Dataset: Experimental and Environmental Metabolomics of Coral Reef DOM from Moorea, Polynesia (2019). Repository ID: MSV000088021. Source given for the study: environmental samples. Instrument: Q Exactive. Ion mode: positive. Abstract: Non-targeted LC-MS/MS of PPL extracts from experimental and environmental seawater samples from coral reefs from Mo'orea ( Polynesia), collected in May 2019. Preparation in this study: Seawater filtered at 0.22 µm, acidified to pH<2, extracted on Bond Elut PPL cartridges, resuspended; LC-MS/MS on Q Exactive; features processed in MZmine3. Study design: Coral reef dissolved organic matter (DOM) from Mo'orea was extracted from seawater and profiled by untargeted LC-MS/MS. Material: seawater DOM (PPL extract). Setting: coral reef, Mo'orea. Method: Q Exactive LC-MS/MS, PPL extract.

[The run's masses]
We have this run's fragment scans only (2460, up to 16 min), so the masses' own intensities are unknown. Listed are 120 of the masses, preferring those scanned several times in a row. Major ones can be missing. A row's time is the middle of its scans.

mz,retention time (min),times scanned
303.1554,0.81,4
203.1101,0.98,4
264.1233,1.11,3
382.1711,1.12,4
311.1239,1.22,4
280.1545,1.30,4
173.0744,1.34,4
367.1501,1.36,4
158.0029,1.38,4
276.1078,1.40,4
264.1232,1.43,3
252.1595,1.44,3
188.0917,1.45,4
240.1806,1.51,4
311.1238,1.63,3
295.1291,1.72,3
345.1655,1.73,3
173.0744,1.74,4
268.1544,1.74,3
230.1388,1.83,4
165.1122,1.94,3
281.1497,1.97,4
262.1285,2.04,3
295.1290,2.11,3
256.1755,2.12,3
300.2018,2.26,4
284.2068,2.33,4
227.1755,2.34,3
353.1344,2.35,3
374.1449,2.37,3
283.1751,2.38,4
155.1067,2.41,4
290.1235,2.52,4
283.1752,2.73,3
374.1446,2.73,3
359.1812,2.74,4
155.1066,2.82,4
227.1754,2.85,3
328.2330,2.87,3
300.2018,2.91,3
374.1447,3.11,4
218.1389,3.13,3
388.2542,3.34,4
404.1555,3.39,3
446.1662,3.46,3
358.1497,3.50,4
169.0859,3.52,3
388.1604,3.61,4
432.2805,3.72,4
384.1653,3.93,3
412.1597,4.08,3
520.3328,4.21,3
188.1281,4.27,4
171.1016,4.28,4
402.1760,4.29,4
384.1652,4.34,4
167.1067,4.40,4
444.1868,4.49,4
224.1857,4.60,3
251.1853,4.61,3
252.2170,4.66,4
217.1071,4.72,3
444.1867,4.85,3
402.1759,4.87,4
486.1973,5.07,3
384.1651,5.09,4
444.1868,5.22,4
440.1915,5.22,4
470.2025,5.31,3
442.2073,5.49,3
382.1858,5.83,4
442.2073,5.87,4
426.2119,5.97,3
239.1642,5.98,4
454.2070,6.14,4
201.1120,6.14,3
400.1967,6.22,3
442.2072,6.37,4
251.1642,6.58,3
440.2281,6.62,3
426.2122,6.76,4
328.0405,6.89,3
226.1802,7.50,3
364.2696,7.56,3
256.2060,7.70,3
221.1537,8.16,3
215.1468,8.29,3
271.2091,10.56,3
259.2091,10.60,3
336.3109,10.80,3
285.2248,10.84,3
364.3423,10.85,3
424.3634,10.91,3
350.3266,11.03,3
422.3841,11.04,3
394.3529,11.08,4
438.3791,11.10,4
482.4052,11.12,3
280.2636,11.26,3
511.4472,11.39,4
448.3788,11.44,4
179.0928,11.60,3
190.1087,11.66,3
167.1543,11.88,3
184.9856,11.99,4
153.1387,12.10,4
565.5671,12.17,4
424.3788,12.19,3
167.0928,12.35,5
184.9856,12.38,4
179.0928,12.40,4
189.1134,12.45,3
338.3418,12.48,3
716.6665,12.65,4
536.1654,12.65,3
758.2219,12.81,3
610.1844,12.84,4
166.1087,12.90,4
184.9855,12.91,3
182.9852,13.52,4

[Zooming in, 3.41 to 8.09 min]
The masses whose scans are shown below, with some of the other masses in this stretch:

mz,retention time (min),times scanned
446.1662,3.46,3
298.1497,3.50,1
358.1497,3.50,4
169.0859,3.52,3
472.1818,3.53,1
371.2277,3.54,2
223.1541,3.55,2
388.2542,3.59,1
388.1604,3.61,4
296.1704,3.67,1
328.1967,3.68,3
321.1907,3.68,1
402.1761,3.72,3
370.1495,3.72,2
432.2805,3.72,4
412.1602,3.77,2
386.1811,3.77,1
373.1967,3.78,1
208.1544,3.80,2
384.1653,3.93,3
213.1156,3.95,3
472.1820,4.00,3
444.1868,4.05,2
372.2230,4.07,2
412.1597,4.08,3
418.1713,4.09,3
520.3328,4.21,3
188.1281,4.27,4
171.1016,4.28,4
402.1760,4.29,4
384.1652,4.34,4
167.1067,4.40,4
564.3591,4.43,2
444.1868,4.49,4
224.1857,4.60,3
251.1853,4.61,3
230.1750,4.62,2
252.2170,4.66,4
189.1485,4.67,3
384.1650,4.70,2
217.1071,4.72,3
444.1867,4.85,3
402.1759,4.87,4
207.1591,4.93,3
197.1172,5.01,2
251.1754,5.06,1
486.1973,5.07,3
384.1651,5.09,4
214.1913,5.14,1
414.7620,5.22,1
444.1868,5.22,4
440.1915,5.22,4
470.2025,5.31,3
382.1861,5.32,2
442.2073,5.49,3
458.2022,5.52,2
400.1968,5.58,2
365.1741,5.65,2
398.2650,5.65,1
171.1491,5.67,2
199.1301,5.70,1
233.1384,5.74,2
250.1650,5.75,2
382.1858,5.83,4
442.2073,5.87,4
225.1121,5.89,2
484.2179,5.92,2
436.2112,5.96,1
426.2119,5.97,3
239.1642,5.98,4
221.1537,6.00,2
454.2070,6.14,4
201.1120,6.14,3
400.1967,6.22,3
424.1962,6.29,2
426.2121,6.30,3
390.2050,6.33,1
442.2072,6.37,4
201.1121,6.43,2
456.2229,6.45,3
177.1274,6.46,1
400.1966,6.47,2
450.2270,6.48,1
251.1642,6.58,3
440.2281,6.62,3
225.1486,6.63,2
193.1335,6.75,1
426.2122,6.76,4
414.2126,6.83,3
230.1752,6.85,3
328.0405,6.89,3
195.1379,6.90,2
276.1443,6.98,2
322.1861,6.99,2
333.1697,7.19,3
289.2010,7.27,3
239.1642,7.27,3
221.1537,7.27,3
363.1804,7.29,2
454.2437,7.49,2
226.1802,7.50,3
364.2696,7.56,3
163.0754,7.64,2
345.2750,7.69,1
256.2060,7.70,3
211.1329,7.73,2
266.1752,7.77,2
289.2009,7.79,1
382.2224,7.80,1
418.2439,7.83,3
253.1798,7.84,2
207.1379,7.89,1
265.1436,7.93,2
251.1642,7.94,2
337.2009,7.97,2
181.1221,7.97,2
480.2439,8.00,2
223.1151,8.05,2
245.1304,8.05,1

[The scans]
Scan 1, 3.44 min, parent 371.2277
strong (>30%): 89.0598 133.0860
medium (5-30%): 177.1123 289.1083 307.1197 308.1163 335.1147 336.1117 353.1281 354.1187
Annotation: Tentatively Octaethylene glycol, OCCOCCOCCOCCOCCOCCOCCOCCO (C16H34O9, [M+H]+).
Candidates for C16H34O9 [M+H]+, with the chance of each:
Octaethylene glycol, OCCOCCOCCOCCOCCOCCOCCOCCO 0.64
other 0.36
Fragment ions:
89.0598 C4H9O2+
133.0860 C6H13O3+
177.1123 C8H17O4+

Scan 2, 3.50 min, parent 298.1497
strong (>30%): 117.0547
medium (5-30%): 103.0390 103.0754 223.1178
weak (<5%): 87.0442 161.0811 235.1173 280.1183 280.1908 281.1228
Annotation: Tentatively COC(=O)COCCOCCOCCOCC(=O)O (C11H20O8, [M+NH4]+). Likely class: Carboxylic acids and derivatives.
Candidates for C11H20O8 [M+NH4]+, with the chance of each:
COC(=O)COCCOCCOCCOCC(=O)O 0.57
other 0.43
Fragment ions:
87.0442 C4H7O2+
103.0390 C4H7O3+
103.0754 C5H11O2+
117.0547 C5H9O3+
161.0811 C7H13O4+
223.1178 C9H19O6+ loss of C2H5NO2

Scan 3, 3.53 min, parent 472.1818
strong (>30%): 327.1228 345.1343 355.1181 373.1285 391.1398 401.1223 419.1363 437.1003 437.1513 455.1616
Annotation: Composition C21H30NO11+; not identified further.
Fragment ions:
327.1228 C19H19O5+
345.1343 C19H21O6+
355.1181 C20H19O6+
373.1285 C20H21O7+
391.1398 C20H23O8+
401.1223 C21H21O8+

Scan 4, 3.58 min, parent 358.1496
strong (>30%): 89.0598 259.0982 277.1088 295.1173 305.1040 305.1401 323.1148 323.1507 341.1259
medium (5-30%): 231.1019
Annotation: Composition C16H24NO8+; not identified further. This scan alone may not settle the call.

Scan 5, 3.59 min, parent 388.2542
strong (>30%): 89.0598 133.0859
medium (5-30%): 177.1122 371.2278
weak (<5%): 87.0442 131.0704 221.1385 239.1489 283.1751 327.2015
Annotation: Comes out with scan 1, and the two masses fit one molecule, C16H34O9, as [M+H]+ there and [M+NH4]+ here. [M+NH4]+ of C16H34O9: Octaethylene glycol, OCCOCCOCCOCCOCCOCCOCCOCCO. Likely class: Organooxygen compounds.
Candidates for C16H34O9 [M+NH4]+, with the chance of each:
Octaethylene glycol, OCCOCCOCCOCCOCCOCCOCCOCCO 0.91
other 0.09
Fragment ions:
87.0442 C4H7O2+
89.0598 C4H9O2+
133.0859 C6H13O3+
177.1122 C8H17O4+
371.2278 C16H35O9+ loss of NH3

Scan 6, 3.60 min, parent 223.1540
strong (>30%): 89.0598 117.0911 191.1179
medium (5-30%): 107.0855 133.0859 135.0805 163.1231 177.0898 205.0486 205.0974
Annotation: Low-mass fragments fit 163.1231 C10H15N2+, 133.0859 C6H13O3+, 117.0911 C6H13O2+, 89.0598 C4H9O2+. Commonly read as 133.0859 (polyethylene glycol unit), 89.0598 (polyethylene glycol unit), though other structures fit. No confident formula. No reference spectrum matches.

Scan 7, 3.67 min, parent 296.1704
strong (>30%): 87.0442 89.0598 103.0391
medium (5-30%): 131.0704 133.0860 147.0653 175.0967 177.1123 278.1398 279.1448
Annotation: Tentatively 1,4,7,10,13,16-hexaoxacyclooctadecan-2-one, O=C1COCCOCCOCCOCCOCCO1 (C12H22O7, [M+NH4]+).
Candidates for C12H22O7 [M+NH4]+, with the chance of each:
1,4,7,10,13,16-hexaoxacyclooctadecan-2-one, O=C1COCCOCCOCCOCCOCCO1 0.66
other 0.34
Fragment ions:
87.0442 C4H7O2+
89.0598 C4H9O2+
103.0391 C4H7O3+
131.0704 C6H11O3+
133.0860 C6H13O3+
147.0653 C6H11O4+
175.0967 C8H15O4+
177.1123 C8H17O4+
279.1448 C12H23O7+ loss of NH3

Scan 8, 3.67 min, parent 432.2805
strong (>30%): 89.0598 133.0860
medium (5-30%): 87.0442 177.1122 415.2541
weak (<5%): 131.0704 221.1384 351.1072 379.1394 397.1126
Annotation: Likely Nonaethylene glycol, OCCOCCOCCOCCOCCOCCOCCOCCOCCO (C18H38O10, [M+NH4]+). Likely class: Organooxygen compounds.
Candidates for C18H38O10 [M+NH4]+, with the chance of each:
Nonaethylene glycol, OCCOCCOCCOCCOCCOCCOCCOCCOCCO 0.88
other 0.12
Fragment ions:
87.0442 C4H7O2+
89.0598 C4H9O2+
133.0860 C6H13O3+
177.1122 C8H17O4+
415.2541 C18H39O10+ loss of NH3

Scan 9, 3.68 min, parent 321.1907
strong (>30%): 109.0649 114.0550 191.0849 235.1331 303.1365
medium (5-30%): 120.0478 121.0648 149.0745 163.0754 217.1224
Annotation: Best ion formula, uncertain: C15H29O7+. This scan alone may not settle the call.

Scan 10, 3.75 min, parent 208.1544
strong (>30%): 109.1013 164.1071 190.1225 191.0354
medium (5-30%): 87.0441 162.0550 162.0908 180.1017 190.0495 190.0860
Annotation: Best ion formula, uncertain: C9H22NO4+. This ion alone may not settle the call. Much of the strong signal is not assigned to this ion.

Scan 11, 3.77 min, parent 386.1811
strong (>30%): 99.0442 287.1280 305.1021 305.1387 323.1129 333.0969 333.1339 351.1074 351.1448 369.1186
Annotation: Likely formula C18H24O8 ([M+NH4]+, ion C18H28NO8+).
Fragment ions:
99.0442 C5H7O2+
287.1280 C17H19O4+
305.1021 C16H17O6+
305.1387 C17H21O5+
323.1129 C16H19O7+
333.1339 C18H21O6+ loss of 2 H2O + NH3
351.1448 C18H23O7+ loss of H2O + NH3

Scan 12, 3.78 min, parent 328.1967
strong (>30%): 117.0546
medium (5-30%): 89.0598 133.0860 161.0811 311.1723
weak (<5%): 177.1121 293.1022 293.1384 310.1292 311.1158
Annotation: Tentatively COC(=O)COCCOCCOCCOCCOCCO or a related isomer (C13H26O8, [M+NH4]+).
Candidates for C13H26O8 [M+NH4]+, with the chance of each:
COC(=O)COCCOCCOCCOCCOCCO 0.24
other 0.76
Fragment ions:
89.0598 C4H9O2+
117.0546 C5H9O3+
133.0860 C6H13O3+
161.0811 C7H13O4+
177.1121 C8H17O4+

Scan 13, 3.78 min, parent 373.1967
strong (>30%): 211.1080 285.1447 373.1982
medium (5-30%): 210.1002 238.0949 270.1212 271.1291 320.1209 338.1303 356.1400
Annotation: Best ion formula, uncertain: C17H29N2O7+. This ion alone may not settle the call.
Fragment ions:
210.1002 C10H14N2O3+•
211.1080 C10H15N2O3+
238.0949 C11H14N2O4+•
270.1212 C12H18N2O5+•
271.1291 C12H19N2O5+
285.1447 C13H21N2O5+ loss of C4H8O2
373.1982 C17H29N2O7+ (precursor)

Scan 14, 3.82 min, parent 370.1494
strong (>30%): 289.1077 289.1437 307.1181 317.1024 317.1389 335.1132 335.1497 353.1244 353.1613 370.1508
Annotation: Likely formula C17H20O8 ([M+NH4]+, ion C17H24NO8+).
Fragment ions:
289.1077 C16H17O5+
307.1181 C16H19O6+ loss of CH5NO2
317.1024 C17H17O6+ loss of 2 H2O + NH3
335.1132 C17H19O7+ loss of H2O + NH3
353.1244 C17H21O8+ loss of NH3
370.1508 C17H24NO8+ (precursor)

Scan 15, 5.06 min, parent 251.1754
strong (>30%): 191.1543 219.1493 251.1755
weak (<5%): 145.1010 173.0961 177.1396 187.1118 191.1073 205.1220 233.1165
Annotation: Likely formula C14H22N2O2 ([M+H]+, ion C14H23N2O2+).
Fragment ions:
191.1543 C12H19N2+ loss of C2H4O2
219.1493 C13H19N2O+ loss of CH4O
251.1755 C14H23N2O2+ (precursor)

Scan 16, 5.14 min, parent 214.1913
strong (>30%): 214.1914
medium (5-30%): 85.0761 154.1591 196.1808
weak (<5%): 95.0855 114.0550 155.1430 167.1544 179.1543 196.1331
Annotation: Likely formula C11H23N3O ([M+H]+, ion C11H24N3O+).
Fragment ions:
85.0761 C4H9N2+
95.0855 C7H11+
154.1591 C10H20N+ loss of CH4N2O
155.1430 C10H19O+ loss of CH5N3
167.1544 C10H19N2+ loss of CH5NO
179.1543 C11H19N2+ loss of H2O + NH3
196.1808 C11H22N3+ loss of H2O
214.1914 C11H24N3O+ (precursor)

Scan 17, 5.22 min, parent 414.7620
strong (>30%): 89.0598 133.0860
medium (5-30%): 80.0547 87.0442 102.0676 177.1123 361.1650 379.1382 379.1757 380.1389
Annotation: Low-mass fragments fit 133.0860 C6H13O3+, 89.0598 C4H9O2+, 87.0442 C4H7O2+. Commonly read as 133.0860 (polyethylene glycol unit), 89.0598 (polyethylene glycol unit), though other structures fit. No confident formula. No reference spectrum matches.

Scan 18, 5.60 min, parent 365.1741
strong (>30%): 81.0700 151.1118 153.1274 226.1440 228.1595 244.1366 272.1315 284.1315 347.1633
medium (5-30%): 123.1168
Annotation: Likely formula C15H28N2O6S ([M+H]+, ion C15H29N2O6S+).
Fragment ions:
81.0700 C6H9+
123.1168 C9H15+
151.1118 C10H15O+
153.1274 C10H17O+
226.1440 C12H20NO3+
228.1595 C12H22NO3+
244.1366 C12H22NO2S+
272.1315 C13H22NO3S+ loss of C2H7NO3
284.1315 C14H22NO3S+
347.1633 C15H27N2O5S+ loss of H2O

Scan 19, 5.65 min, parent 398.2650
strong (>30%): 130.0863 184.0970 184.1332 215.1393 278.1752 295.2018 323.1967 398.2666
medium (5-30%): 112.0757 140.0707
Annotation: Best ion formula, uncertain: C20H36N3O5+.
Fragment ions:
112.0757 C6H10NO+
130.0863 C6H12NO2+
140.0707 C7H10NO2+
184.0970 C9H14NO3+
184.1332 C10H18NO2+
215.1393 C10H19N2O3+
278.1752 C16H24NO3+
295.2018 C16H27N2O3+
323.1967 C17H27N2O4+ loss of C3H9NO
398.2666 C20H36N3O5+ (precursor)

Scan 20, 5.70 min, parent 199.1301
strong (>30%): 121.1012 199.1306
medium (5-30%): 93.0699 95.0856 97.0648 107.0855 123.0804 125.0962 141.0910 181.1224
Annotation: Best ion formula, uncertain: C9H20NaO3+. This ion alone may not settle the call.

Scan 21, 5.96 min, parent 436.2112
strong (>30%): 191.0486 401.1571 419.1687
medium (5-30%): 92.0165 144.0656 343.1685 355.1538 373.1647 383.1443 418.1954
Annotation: Low-mass fragments fit 144.0656 C6H10NO3+. No confident formula. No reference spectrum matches.

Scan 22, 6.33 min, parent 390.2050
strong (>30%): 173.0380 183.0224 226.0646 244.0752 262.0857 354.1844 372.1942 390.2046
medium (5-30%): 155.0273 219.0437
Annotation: Neutral losses: H2O to 372.1942, 2 H2O to 354.1844. No confident formula. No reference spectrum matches.

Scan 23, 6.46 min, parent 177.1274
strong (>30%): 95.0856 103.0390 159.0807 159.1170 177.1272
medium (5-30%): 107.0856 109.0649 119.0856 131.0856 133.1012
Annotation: Composition C12H17O+; not identified further.
Fragment ions:
95.0856 C7H11+ loss of C5H6O
107.0856 C8H11+ loss of C4H6O
109.0649 C7H9O+ loss of C5H8
119.0856 C9H11+ loss of C3H6O
131.0856 C10H11+ loss of C2H6O
133.1012 C10H13+ loss of C2H4O
159.1170 C12H15+ loss of H2O
177.1272 C12H17O+ (precursor)

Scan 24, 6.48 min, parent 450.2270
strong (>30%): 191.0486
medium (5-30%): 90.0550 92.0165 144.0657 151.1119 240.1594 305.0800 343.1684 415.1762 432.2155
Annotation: Neutral losses: H2O to 432.2155. Low-mass fragments fit 151.1119 C10H15O+, 144.0657 C6H10NO3+, 90.0550 C3H8NO2+. Ranked ion formulas (unconfirmed): C19H36N3O7S+ 0.21. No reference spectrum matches.

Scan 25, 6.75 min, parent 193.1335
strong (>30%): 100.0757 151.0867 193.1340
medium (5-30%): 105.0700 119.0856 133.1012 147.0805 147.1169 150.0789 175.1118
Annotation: Likely formula C11H16N2O ([M+H]+, ion C11H17N2O+).
Fragment ions:
100.0757 C5H10NO+ loss of C6H7N
105.0700 C8H9+ loss of C3H8N2O
119.0856 C9H11+ loss of C2H6N2O
133.1012 C10H13+ loss of CH4N2O
147.0805 C10H11O+ loss of CH6N2
150.0789 C8H10N2O+•
151.0867 C8H11N2O+ loss of C3H6
193.1340 C11H17N2O+ (precursor)

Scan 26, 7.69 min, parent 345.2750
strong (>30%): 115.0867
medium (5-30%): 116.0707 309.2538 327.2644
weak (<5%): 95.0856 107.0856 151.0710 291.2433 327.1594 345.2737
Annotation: Likely 3-hydroxytridecanoyl ornithine, CCCCCCCCCCC(O)CC(=O)NC(CCCN)C(=O)O or a close isomer (C18H36N2O4, [M+H]+). Likely class: Carboxylic acids and derivatives.
Candidates for C18H36N2O4 [M+H]+, with the chance of each:
3-hydroxytridecanoyl ornithine, CCCCCCCCCCC(O)CC(=O)NC(CCCN)C(=O)O 0.50
other 0.50
Fragment ions:
115.0867 C5H11N2O+
116.0707 C5H10NO2+
309.2538 C18H33N2O2+ loss of 2 H2O
327.2644 C18H35N2O3+ loss of H2O
345.2737 C18H37N2O4+ (precursor)

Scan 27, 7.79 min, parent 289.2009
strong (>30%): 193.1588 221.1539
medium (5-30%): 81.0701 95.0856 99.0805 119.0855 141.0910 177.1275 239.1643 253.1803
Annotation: Likely formula C15H28O5 ([M+H]+, ion C15H29O5+).
Fragment ions:
81.0701 C6H9+
95.0856 C7H11+
99.0805 C6H11O+
119.0855 C9H11+
141.0910 C8H13O2+
177.1275 C12H17O+
193.1588 C13H21O+
221.1539 C14H21O2+
239.1643 C14H23O3+
253.1803 C15H25O3+ loss of 2 H2O

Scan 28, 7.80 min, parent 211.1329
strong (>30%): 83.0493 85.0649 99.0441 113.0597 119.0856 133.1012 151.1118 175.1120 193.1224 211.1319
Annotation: Composition C12H19O3+; not identified further.
Fragment ions:
83.0493 C5H7O+
85.0649 C5H9O+
99.0441 C5H7O2+
113.0597 C6H9O2+ loss of C6H10O
119.0856 C9H11+ loss of C3H8O3
133.1012 C10H13+ loss of C2H6O3
151.1118 C10H15O+ loss of C2H4O2
175.1120 C12H15O+ loss of 2 H2O
193.1224 C12H17O2+ loss of H2O
211.1319 C12H19O3+ (precursor)

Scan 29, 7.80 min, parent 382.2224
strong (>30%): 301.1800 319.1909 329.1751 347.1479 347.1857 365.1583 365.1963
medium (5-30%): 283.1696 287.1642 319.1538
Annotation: Likely formula C20H28O6 ([M+NH4]+, ion C20H32NO6+).
Fragment ions:
283.1696 C19H23O2+
287.1642 C18H23O3+
301.1800 C19H25O3+
319.1538 C18H23O5+
319.1909 C19H27O4+ loss of CH5NO2
329.1751 C20H25O4+ loss of 2 H2O + NH3
347.1857 C20H27O5+ loss of H2O + NH3
365.1963 C20H29O6+ loss of NH3

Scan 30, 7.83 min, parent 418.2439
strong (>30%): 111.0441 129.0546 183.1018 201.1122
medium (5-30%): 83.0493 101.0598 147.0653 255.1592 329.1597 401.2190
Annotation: Composition C20H36NO8+; not identified further.
Fragment ions:
83.0493 C5H7O+
101.0598 C5H9O2+
111.0441 C6H7O2+
129.0546 C6H9O3+
147.0653 C6H11O4+
183.1018 C10H15O3+
201.1122 C10H17O4+
255.1592 C14H23O4+
329.1597 C16H25O7+ loss of C4H11NO

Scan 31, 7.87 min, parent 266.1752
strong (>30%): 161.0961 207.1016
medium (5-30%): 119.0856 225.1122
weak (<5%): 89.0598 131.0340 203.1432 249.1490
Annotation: Composition C15H24NO3+; not identified further.
Fragment ions:
119.0856 C9H11+
161.0961 C11H13O+
207.1016 C12H15O3+ loss of C3H9N

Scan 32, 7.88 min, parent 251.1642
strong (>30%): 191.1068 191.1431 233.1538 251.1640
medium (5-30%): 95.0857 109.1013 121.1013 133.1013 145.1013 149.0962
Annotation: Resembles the [M+H-H2O]+ spectrum of artemisinin (CC1CCC2C(C)C(=O)OC3OC4(C)CCC1C32OO4, m/z 265.1434); the precursor differs by +H2 -O. That gives C15H23O3+. The link is tentative.
Fragment ions:
95.0857 C7H11+
109.1013 C8H13+
121.1013 C9H13+
133.1013 C10H13+
145.1013 C11H13+
149.0962 C10H13O+
191.1068 C12H15O2+ loss of C3H8O
191.1431 C13H19O+ loss of C2H4O2
233.1538 C15H21O2+ loss of H2O
251.1640 C15H23O3+ (precursor)

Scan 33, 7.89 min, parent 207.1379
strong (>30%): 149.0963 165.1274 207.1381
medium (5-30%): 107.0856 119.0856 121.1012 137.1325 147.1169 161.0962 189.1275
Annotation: Composition C13H19O2+; not identified further.
Fragment ions:
107.0856 C8H11+
119.0856 C9H11+ loss of C4H8O2
121.1012 C9H13+ loss of C4H6O2
137.1325 C10H17+ loss of C3H2O2
147.1169 C11H15+ loss of C2H4O2
149.0963 C10H13O+ loss of C3H6O
161.0962 C11H13O+ loss of C2H6O
165.1274 C11H17O+ loss of C2H2O
189.1275 C13H17O+ loss of H2O
207.1381 C13H19O2+ (precursor)

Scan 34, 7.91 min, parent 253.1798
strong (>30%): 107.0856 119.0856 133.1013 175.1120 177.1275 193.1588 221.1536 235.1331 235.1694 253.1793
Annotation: Likely formula C15H24O3 ([M+H]+, ion C15H25O3+).
Fragment ions:
107.0856 C8H11+
119.0856 C9H11+
133.1013 C10H13+
175.1120 C12H15O+
177.1275 C12H17O+ loss of C3H8O2
193.1588 C13H21O+ loss of C2H4O2
221.1536 C14H21O2+ loss of CH4O
235.1694 C15H23O2+ loss of H2O
253.1793 C15H25O3+ (precursor)

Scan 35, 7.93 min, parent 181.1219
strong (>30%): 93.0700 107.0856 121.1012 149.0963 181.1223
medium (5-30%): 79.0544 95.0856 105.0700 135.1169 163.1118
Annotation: Composition C11H17O2+; not identified further.
Fragment ions:
79.0544 C6H7+
93.0700 C7H9+ loss of C4H8O2
95.0856 C7H11+ loss of C4H6O2
105.0700 C8H9+ loss of C3H8O2
107.0856 C8H11+ loss of C3H6O2
121.1012 C9H13+ loss of C2H4O2
135.1169 C10H15+ loss of CH2O2
149.0963 C10H13O+ loss of CH4O
163.1118 C11H15O+ loss of H2O
181.1223 C11H17O2+ (precursor)

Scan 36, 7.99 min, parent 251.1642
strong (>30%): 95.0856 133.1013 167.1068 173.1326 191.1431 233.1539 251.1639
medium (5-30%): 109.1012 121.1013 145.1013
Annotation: Likely formula C15H22O3 ([M+H]+, ion C15H23O3+).
Fragment ions:
95.0856 C7H11+
109.1012 C8H13+
121.1013 C9H13+
133.1013 C10H13+
145.1013 C11H13+
167.1068 C10H15O2+ loss of C5H8O
173.1326 C13H17+ loss of C2H6O3
191.1431 C13H19O+ loss of C2H4O2
233.1539 C15H21O2+ loss of H2O
251.1639 C15H23O3+ (precursor)

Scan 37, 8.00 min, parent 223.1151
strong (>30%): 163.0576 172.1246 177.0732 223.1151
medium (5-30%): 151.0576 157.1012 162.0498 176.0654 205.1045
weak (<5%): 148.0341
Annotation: Composition C13H19OS+; not identified further. Likely class: Thiophenols.
Fragment ions:
151.0576 C9H11S+ loss of C4H8O
157.1012 C12H13+
163.0576 C10H11S+ loss of C3H8O
172.1246 C13H16+•
176.0654 C11H12S+•
177.0732 C11H13S+ loss of C2H6O
205.1045 C13H17S+ loss of H2O
223.1151 C13H19OS+ (precursor)

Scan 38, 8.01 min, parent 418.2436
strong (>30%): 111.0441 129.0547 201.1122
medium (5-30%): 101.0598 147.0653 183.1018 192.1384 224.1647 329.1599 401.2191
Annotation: Composition C20H36NO8+; not identified further.
Fragment ions:
101.0598 C5H9O2+
111.0441 C6H7O2+
129.0547 C6H9O3+
147.0653 C6H11O4+
183.1018 C10H15O3+
192.1384 C12H18NO+
201.1122 C10H17O4+
224.1647 C13H22NO2+
329.1599 C16H25O7+ loss of C4H11NO

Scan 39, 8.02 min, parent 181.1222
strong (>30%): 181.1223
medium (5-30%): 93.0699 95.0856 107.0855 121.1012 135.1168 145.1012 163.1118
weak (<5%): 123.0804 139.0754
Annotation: Neutral formula C11H16O2 ([M+H]+); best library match Dihydroactinidiolide, SMILES CC1(C)CCCC2(C)OC(=O)C=C12. Class: Organoheterocyclic compounds > Benzofurans.
Fragment ions:
93.0699 C7H9+ loss of C4H8O2
95.0856 C7H11+ loss of C4H6O2
107.0855 C8H11+ loss of C3H6O2
121.1012 C9H13+ loss of C2H4O2
123.0804 C8H11O+ loss of C3H6O
135.1168 C10H15+ loss of CH2O2
139.0754 C8H11O2+ loss of C3H6
145.1012 C11H13+ loss of 2 H2O
163.1118 C11H15O+ loss of H2O
181.1223 C11H17O2+ (precursor)

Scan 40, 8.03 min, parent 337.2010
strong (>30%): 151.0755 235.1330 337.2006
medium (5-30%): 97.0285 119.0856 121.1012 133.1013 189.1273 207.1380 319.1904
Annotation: Composition C19H29O5+; not identified further.
Fragment ions:
97.0285 C5H5O2+
119.0856 C9H11+
121.1012 C9H13+
133.1013 C10H13+
151.0755 C9H11O2+
189.1273 C13H17O+
207.1380 C13H19O2+
235.1330 C14H19O3+
319.1904 C19H27O4+ loss of H2O
337.2006 C19H29O5+ (precursor)

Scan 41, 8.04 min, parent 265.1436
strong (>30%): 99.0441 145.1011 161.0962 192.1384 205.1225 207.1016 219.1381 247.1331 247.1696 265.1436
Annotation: Composition C15H21O4+; not identified further.
Fragment ions:
99.0441 C5H7O2+
145.1011 C11H13+
161.0962 C11H13O+
205.1225 C13H17O2+ loss of C2H4O2
207.1016 C12H15O3+ loss of C3H6O
219.1381 C14H19O2+ loss of CH2O2
247.1331 C15H19O3+ loss of H2O
265.1436 C15H21O4+ (precursor)

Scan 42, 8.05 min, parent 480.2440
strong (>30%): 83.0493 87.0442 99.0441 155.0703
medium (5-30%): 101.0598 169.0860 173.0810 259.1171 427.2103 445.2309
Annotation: Likely formula C21H34O11 ([M+NH4]+, ion C21H38NO11+).
Fragment ions:
83.0493 C5H7O+
87.0442 C4H7O2+
99.0441 C5H7O2+
101.0598 C5H9O2+
155.0703 C8H11O3+
169.0860 C9H13O3+
173.0810 C8H13O4+
259.1171 C12H19O6+
445.2309 C21H35NO9+•

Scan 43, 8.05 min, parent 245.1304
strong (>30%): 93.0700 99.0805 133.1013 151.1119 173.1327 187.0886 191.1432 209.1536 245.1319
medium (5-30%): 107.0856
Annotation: Best ion formula, uncertain: C13H22ClO2+.
Fragment ions:
93.0700 C7H9+
99.0805 C6H11O+
107.0856 C8H11+
133.1013 C10H13+
151.1119 C10H15O+ loss of C3H7ClO
173.1327 C13H17+
187.0886 C10H16ClO+ loss of C3H6O
191.1432 C13H19O+
209.1536 C13H21O2+ loss of HCl
245.1319 C13H22ClO2+ (precursor)

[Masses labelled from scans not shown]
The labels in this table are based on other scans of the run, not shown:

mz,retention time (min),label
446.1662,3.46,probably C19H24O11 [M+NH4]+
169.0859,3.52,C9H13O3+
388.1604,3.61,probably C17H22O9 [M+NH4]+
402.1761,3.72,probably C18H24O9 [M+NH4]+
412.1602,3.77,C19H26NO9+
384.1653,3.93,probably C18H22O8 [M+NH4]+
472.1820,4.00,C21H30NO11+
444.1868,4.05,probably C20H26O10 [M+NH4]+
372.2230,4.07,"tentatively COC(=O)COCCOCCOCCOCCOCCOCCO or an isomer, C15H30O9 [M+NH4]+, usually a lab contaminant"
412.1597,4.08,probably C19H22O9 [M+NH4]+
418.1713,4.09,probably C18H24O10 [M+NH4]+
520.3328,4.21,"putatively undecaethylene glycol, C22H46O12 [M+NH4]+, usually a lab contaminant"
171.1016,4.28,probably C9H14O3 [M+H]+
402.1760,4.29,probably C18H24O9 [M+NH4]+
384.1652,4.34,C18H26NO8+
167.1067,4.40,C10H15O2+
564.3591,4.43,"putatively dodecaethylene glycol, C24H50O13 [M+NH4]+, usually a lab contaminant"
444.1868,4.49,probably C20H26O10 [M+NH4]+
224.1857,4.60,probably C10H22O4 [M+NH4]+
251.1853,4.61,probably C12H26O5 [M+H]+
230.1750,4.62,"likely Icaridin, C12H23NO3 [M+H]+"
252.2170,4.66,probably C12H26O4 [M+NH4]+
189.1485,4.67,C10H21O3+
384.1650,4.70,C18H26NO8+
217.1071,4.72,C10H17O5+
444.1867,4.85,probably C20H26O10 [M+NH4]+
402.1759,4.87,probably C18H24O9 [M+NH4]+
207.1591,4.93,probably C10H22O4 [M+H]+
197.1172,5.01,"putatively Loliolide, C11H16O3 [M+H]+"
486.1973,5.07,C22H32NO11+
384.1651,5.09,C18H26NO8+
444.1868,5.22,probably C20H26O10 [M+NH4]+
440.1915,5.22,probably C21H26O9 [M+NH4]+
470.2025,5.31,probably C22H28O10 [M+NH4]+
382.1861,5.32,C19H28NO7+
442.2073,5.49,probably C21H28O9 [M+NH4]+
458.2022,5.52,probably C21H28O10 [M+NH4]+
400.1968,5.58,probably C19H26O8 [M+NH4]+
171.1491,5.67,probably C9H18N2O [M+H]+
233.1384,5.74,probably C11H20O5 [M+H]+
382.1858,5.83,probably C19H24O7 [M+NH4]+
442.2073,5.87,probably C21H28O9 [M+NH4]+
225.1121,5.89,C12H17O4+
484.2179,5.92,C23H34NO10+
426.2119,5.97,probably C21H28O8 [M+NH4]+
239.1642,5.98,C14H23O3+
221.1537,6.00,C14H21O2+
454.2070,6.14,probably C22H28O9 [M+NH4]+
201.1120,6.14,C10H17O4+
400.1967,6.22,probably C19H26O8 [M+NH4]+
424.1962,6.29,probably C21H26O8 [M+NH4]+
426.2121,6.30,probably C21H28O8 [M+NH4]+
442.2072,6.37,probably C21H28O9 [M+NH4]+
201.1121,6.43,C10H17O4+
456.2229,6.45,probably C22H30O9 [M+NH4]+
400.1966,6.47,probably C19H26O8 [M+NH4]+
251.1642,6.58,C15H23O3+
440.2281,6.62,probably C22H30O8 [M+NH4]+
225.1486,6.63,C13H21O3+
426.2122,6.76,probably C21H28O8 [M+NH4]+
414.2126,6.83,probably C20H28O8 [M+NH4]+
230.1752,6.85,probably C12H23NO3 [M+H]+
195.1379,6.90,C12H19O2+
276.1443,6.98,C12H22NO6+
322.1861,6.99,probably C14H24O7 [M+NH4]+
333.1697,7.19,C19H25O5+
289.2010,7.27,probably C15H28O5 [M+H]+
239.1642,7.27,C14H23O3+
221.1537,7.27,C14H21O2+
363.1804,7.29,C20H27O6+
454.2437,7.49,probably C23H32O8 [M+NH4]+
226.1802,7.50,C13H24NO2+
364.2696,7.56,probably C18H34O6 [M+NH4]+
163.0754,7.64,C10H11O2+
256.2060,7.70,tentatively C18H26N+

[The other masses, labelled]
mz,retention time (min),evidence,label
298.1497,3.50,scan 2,"tentatively COC(=O)COCCOCCOCCOCC(=O)O, C11H20O8 [M+NH4]+, usually a lab contaminant"
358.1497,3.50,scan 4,probably C16H24NO8+
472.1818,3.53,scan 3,C21H30NO11+
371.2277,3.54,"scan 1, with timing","probably [M+H]+ of the molecule that gives 388.2542 (Octaethylene glycol), usually a lab contaminant"
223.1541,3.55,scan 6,not assigned
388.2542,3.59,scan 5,"Octaethylene glycol, C16H34O9 [M+NH4]+, usually a lab contaminant"
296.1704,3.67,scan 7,"tentatively 1,4,7,10,13,16-hexaoxacyclooctadecan-2-one, C12H22O7 [M+NH4]+, usually a lab contaminant"
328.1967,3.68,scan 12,"tentatively COC(=O)COCCOCCOCCOCCOCCO or an isomer, C13H26O8 [M+NH4]+, usually a lab contaminant"
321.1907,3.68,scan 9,tentatively C15H29O7+
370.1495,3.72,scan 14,probably C17H20O8 [M+NH4]+
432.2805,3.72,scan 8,"likely Nonaethylene glycol, C18H38O10 [M+NH4]+, usually a lab contaminant"
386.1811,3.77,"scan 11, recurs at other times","probably C18H24O8 [M+NH4]+ (perhaps background, or a peak's tail)"
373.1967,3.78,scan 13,tentatively C17H29N2O7+
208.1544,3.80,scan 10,tentatively C9H22NO4+ (the spectrum may be mixed)
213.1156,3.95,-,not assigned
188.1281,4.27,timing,probably [M+NH4]+ of the molecule that gives 171.1016 (C9H14O3)
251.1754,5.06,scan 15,probably C14H22N2O2 [M+H]+
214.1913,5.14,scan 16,probably C11H23N3O [M+H]+
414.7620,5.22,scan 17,not assigned
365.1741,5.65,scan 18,probably C15H28N2O6S [M+H]+
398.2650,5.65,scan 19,tentatively C20H36N3O5+
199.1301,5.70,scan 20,tentatively C9H20NaO3+
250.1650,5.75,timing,probably [M+NH4]+ of the molecule that gives 233.1384 (C11H20O5)
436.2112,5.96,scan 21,not assigned
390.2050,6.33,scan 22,not assigned
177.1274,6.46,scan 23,C12H17O+
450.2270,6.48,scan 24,not assigned
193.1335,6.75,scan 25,probably C11H16N2O [M+H]+
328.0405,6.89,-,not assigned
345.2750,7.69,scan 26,"likely 3-hydroxytridecanoyl ornithine or an isomer, C18H36N2O4 [M+H]+"
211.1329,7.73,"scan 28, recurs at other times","C12H19O3+ (perhaps background, or a peak's tail)"
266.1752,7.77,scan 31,C15H24NO3+
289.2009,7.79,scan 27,probably C15H28O5 [M+H]+
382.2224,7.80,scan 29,probably C20H28O6 [M+NH4]+
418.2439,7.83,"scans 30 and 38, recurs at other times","C20H36NO8+ (perhaps background, or a peak's tail)"
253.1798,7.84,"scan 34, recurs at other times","probably C15H24O3 [M+H]+ (perhaps background, or a peak's tail)"
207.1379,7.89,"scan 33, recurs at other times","C13H19O2+ (perhaps background, or a peak's tail)"
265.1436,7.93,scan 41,C15H21O4+
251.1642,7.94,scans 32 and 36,probably C15H22O3 [M+H]+
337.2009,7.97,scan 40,C19H29O5+
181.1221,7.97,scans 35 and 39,"putatively Dihydroactinidiolide, C11H16O2 [M+H]+"
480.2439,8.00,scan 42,probably C21H34O11 [M+NH4]+
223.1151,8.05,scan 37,C13H19OS+
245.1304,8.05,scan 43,tentatively C13H22ClO2+

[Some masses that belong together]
- At 3.59 min, 2 masses probably come from one molecule, Octaethylene glycol (C16H34O9), usually a lab contaminant: 388.2542 [M+NH4]+ and 371.2277 [M+H]+.
- At 4.28 min, 2 masses probably come from one molecule, C9H14O3: 171.1016 [M+H]+ and 188.1281 [M+NH4]+.
- At 5.74 min, 2 masses probably come from one molecule, C11H20O5: 233.1384 [M+H]+ and 250.1650 [M+NH4]+.